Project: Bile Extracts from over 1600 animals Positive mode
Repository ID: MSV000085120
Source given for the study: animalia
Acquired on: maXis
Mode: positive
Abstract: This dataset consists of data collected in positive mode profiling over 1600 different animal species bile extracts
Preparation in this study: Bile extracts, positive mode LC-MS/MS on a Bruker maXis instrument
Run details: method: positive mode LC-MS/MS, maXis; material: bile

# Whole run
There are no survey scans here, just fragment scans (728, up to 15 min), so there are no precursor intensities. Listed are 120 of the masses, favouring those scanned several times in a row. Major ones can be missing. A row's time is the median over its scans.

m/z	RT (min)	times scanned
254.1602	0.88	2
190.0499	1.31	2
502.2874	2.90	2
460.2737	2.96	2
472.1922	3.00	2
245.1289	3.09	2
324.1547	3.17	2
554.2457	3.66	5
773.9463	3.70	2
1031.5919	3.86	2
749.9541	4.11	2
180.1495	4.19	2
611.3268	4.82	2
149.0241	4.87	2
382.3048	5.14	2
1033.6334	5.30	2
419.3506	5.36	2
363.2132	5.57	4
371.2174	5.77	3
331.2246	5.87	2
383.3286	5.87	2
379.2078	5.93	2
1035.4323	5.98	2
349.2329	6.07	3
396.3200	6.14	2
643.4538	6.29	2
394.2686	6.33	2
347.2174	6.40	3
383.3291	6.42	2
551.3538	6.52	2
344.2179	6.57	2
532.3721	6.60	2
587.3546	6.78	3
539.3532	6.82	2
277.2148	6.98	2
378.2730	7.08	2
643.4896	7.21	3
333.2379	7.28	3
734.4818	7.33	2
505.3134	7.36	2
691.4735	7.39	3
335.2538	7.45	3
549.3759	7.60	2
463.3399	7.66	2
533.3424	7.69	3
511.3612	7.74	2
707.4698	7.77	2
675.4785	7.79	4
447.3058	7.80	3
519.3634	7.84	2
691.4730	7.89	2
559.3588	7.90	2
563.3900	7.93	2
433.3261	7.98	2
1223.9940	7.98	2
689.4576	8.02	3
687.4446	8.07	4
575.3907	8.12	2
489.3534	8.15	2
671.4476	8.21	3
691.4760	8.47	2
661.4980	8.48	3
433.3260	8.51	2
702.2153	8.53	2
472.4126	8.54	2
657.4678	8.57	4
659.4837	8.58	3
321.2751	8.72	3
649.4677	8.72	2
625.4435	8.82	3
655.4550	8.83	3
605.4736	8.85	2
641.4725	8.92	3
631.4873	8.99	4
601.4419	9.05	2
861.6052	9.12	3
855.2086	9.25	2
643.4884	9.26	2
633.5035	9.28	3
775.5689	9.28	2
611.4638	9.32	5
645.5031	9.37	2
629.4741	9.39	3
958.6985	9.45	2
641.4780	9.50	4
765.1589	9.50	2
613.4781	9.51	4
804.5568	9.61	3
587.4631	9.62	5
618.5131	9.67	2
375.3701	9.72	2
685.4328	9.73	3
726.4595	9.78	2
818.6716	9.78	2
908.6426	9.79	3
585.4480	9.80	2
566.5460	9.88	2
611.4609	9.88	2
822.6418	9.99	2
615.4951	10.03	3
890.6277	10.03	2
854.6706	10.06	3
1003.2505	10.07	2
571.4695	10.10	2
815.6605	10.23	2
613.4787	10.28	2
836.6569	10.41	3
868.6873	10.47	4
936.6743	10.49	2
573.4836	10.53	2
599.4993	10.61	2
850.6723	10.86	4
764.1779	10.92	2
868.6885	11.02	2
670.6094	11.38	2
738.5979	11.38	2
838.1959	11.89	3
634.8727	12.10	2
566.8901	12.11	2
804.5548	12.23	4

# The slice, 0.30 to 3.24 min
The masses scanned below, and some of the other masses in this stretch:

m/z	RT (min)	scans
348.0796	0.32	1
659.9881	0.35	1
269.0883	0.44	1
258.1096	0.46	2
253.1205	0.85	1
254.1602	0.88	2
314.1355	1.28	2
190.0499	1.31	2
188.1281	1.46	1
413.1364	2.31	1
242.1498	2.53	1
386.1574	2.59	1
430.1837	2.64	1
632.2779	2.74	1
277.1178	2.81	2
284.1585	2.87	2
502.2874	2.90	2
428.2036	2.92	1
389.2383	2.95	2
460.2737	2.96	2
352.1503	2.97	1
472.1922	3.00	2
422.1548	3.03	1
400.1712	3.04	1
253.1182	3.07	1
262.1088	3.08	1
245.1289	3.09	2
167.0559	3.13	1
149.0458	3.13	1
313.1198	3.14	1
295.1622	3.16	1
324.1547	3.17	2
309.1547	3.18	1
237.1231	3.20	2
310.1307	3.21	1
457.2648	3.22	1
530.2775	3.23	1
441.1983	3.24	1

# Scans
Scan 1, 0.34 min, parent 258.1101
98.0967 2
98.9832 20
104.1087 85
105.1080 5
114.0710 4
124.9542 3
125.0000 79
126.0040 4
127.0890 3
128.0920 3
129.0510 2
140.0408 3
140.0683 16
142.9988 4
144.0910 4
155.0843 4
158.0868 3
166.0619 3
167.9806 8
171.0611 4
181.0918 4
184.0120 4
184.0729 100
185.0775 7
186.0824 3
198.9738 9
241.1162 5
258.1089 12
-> Ion formula C8H21NO6P+; adduct and structure open. Estimated probability 0.97. Likely class: Glycerophospholipids. A better scan would help confirm this.

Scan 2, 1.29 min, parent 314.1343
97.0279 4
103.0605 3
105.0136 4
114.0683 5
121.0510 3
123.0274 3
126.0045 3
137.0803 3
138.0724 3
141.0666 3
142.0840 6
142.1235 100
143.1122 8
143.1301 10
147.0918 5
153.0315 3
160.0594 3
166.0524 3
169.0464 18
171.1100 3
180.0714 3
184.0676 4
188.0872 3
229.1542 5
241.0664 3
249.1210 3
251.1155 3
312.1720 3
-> Low-mass fragments fit 142.1235 C8H16NO+. Formula candidates: C13H20N3O6+ 0.09. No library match.

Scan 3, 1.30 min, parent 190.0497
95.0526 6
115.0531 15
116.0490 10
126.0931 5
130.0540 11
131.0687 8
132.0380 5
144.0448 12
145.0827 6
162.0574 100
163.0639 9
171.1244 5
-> Neutral losses: CH2O2 to 144.0448, C2H2O3 to 116.0490. Ion formula C10H8NO3+; adduct and structure open. A better scan would help confirm this.

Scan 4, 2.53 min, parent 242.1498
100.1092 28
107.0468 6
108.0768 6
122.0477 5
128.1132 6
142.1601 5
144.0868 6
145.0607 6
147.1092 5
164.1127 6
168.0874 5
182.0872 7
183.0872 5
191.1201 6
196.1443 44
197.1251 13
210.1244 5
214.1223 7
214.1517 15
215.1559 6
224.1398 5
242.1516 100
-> Neutral losses: H2O to 224.1398, CH4O to 210.1244, CH2O2 to 196.1443. Low-mass fragments fit 145.0607 C5H9N2O3+, 142.1601 C9H20N+. No confident formula. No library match.

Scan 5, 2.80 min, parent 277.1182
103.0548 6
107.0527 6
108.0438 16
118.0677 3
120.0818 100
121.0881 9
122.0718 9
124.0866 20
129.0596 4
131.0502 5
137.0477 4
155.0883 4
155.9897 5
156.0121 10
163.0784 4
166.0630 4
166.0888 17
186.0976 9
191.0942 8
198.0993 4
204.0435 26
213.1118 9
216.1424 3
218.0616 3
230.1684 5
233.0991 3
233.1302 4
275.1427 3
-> C14H17N2O4+; most likely C14H16N2O4 as [M+H]+. No structure assigned. Estimated probability 0.78. Likely class: Carboxylic acids and derivatives. A better scan would help confirm this.

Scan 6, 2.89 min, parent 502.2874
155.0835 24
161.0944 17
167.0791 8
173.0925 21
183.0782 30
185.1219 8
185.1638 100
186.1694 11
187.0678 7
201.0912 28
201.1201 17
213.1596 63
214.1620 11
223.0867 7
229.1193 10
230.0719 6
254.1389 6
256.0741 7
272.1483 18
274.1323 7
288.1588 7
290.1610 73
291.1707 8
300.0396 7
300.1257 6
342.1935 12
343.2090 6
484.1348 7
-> C22H40N5O8+; most likely C22H39N5O8 as [M+H]+. No structure assigned. A better scan would help confirm this. Estimated probability 0.90.

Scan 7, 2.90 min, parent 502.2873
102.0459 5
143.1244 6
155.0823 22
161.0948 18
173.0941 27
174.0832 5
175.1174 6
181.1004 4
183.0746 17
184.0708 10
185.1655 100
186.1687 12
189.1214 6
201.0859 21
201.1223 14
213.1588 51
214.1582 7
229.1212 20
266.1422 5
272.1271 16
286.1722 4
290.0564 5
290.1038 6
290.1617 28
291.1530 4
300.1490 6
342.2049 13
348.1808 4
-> Fragments: 290.1617 C13H24NO6+, 185.1655 C10H21N2O+. C22H40N5O8+; most likely C22H39N5O8 as [M+H]+. No structure assigned. Estimated probability 0.91.

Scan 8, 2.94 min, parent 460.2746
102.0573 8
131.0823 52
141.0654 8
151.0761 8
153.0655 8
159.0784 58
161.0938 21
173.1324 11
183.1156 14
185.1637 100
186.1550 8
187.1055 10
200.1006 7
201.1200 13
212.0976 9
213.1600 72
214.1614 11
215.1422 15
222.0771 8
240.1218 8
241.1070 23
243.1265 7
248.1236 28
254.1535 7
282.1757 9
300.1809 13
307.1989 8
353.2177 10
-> Low-mass fragments fit 173.1324 C13H17+, 141.0654 C6H9N2O2+. No confident formula. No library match.

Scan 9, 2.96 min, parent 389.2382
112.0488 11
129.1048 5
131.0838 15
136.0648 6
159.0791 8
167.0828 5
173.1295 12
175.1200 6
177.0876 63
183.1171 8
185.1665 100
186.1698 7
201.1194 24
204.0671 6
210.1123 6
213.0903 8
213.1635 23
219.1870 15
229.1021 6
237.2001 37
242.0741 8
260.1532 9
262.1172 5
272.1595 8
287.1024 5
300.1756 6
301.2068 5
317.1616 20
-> Best ion formula, uncertain: C17H33N4O6+.

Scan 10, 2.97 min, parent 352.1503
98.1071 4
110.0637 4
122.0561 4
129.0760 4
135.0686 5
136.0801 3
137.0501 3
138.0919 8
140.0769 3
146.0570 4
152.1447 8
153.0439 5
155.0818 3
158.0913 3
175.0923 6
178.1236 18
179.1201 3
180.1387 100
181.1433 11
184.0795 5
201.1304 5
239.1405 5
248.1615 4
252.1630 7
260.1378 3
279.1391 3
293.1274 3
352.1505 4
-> Best ion formula, uncertain: C19H23NNaO4+. Estimated probability 0.54.

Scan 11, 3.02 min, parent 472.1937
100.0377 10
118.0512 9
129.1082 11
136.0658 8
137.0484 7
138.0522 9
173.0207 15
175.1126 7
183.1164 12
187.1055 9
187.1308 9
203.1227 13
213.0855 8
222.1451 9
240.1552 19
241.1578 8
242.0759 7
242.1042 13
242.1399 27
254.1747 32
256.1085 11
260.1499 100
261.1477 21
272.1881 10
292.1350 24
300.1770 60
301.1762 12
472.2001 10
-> No confident formula. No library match.

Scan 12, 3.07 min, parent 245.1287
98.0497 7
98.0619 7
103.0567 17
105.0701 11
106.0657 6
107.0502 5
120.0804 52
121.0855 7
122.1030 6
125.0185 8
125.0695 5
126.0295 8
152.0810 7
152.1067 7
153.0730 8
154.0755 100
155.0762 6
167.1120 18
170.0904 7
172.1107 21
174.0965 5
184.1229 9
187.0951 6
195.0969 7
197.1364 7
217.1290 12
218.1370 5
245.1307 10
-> Best ion formula, uncertain: C14H17N2O2+. A better scan would help confirm this. Some main peaks are unassigned, so the spectrum may be mixed.

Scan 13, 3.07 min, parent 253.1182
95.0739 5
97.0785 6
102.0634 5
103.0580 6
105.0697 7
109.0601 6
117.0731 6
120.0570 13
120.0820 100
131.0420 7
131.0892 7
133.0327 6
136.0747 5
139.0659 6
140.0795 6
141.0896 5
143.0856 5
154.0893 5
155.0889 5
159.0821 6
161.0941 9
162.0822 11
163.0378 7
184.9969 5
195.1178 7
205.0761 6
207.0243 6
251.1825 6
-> Best ion formula, uncertain: C12H17N2O4+. Estimated probability 0.54.
Chance of each structure for C12H16N2O4 [M+H]+: H-Phe-Ser-OH, NC(Cc1ccccc1)C(=O)NC(CO)C(=O)O 0.15; not listed 0.85

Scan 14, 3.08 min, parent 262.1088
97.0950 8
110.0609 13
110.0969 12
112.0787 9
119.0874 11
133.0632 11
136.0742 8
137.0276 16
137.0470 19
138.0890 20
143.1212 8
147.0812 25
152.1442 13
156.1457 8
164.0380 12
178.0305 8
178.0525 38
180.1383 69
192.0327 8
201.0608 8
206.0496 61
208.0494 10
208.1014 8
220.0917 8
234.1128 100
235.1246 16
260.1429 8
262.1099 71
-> Low-mass fragments fit 110.0969 C7H12N+, 110.0609 C6H8NO+. No confident formula. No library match.

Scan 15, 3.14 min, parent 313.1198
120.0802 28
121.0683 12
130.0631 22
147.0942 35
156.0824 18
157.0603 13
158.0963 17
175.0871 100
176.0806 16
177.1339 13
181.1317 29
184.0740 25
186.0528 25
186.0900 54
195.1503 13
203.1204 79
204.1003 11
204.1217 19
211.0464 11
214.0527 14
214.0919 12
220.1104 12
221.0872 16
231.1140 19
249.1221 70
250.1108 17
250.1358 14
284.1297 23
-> Low-mass fragments fit 158.0963 C11H12N+, 157.0603 C6H9N2O3+. Formula candidates: C14H21N2O4S+ 0.48. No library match.

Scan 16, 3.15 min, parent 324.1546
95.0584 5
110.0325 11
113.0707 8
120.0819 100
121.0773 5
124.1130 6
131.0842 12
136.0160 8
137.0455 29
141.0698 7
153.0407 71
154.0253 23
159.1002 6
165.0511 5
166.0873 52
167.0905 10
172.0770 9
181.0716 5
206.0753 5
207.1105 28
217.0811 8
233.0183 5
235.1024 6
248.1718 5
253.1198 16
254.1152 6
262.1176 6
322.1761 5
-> Best ion formula, uncertain: C15H22N3O5+. Estimated probability 0.59.
Chance of each structure for C15H21N3O5 [M+H]+: Ala-Ser-Phe, CC(N)C(=O)NC(CO)C(=O)NC(Cc1ccccc1)C(=O)O 0.23; Ser-Ala-Phe, CC(NC(=O)C(N)CO)C(=O)NC(Cc1ccccc1)C(=O)O 0.08; Gly-Thr-Phe, CC(O)C(NC(=O)CN)C(=O)NC(Cc1ccccc1)C(=O)O 0.06; Phe-Ser-Ala, CC(NC(=O)C(CO)NC(=O)C(N)Cc1ccccc1)C(=O)O 0.04; Ser-Phe-Ala, CC(NC(=O)C(Cc1ccccc1)NC(=O)C(N)CO)C(=O)O 0.03; not listed 0.56

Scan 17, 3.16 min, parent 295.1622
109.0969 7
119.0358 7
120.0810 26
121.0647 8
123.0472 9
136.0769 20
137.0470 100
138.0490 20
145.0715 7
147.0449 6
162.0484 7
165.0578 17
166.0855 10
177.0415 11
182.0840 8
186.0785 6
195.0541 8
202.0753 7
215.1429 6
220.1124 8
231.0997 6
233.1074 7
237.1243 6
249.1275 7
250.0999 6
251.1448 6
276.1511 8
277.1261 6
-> Best ion formula, uncertain: C13H24N2NaO4+. The call may need more than this one scan. Estimated probability 0.70.

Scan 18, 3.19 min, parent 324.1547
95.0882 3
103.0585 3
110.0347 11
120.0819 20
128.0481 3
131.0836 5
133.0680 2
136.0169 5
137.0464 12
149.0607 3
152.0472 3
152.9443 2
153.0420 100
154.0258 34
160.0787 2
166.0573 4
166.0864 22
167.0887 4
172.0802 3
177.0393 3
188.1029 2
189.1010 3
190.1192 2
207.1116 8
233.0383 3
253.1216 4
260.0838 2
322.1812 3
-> Low-mass fragments fit 120.0819 C8H10N+. Often a marker: 120.0819 (phenylalanine immonium); isomers are possible. Formula candidates: C15H22N3O5+ 0.26. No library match.

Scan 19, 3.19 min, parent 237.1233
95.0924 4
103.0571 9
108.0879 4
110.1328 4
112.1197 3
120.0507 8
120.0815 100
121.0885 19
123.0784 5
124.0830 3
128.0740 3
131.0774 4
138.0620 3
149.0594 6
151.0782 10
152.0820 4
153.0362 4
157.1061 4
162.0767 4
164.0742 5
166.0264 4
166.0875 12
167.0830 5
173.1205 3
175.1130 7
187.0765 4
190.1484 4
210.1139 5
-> C12H17N2O3+; most likely C12H16N2O3 as [M+H]+. No structure assigned. Estimated probability 0.85. Likely class: Carboxylic acids and derivatives.
Chance of each structure for C12H16N2O3 [M+H]+: beta-Ala-Phe, NCCC(=O)NC(Cc1ccccc1)C(=O)O 0.21; Ala-phe, CC(N)C(=O)NC(Cc1ccccc1)C(=O)O 0.06; 2-(ethylcarbamoylamino)-3-phenylpropanoic acid, CCNC(=O)NC(Cc1ccccc1)C(=O)O 0.05; not listed 0.68

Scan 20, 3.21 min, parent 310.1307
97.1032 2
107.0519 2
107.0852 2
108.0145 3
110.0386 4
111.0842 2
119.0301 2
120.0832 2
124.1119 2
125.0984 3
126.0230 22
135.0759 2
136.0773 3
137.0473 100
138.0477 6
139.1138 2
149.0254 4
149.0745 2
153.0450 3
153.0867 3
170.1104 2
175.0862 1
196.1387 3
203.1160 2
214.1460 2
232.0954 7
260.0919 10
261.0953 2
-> C12H24NO6S+; most likely C12H23NO6S as [M+H]+. No structure assigned. A better scan would help confirm this. Estimated probability 0.71.
Chance of each structure for C12H23NO6S [M+H]+: O=C(O)CCCCCCCCC(=O)NCCS(=O)(=O)O (in silico) 0.14; not listed 0.86

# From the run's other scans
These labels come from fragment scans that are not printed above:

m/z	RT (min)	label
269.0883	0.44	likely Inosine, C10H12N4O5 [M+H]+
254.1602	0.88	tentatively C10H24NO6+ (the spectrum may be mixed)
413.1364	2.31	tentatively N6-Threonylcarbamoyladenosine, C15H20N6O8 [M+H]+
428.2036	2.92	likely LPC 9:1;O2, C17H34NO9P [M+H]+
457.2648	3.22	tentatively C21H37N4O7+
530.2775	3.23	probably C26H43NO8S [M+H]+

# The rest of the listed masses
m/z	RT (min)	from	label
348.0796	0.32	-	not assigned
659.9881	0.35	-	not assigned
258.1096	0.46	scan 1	probably C8H21NO6P+
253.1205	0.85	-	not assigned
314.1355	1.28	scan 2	not assigned
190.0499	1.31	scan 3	probably C10H8NO3+
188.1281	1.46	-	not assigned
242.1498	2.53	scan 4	not assigned
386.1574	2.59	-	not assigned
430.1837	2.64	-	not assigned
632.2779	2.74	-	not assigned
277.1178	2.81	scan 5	probably C14H16N2O4 [M+H]+
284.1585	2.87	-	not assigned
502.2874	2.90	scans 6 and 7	probably C22H39N5O8 [M+H]+
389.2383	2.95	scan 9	tentatively C17H33N4O6+
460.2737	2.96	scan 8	not assigned
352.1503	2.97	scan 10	tentatively C19H23NNaO4+
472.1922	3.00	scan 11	not assigned
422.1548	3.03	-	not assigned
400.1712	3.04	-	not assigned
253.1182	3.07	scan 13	tentatively C12H17N2O4+
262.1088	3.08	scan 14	not assigned
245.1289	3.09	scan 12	tentatively C14H17N2O2+ (the spectrum may be mixed)
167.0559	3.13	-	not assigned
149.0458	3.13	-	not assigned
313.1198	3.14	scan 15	not assigned
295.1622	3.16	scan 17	tentatively C13H24N2NaO4+
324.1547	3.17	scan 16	tentatively C15H22N3O5+
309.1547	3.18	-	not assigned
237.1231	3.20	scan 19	probably C12H16N2O3 [M+H]+
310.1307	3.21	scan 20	probably C12H23NO6S [M+H]+
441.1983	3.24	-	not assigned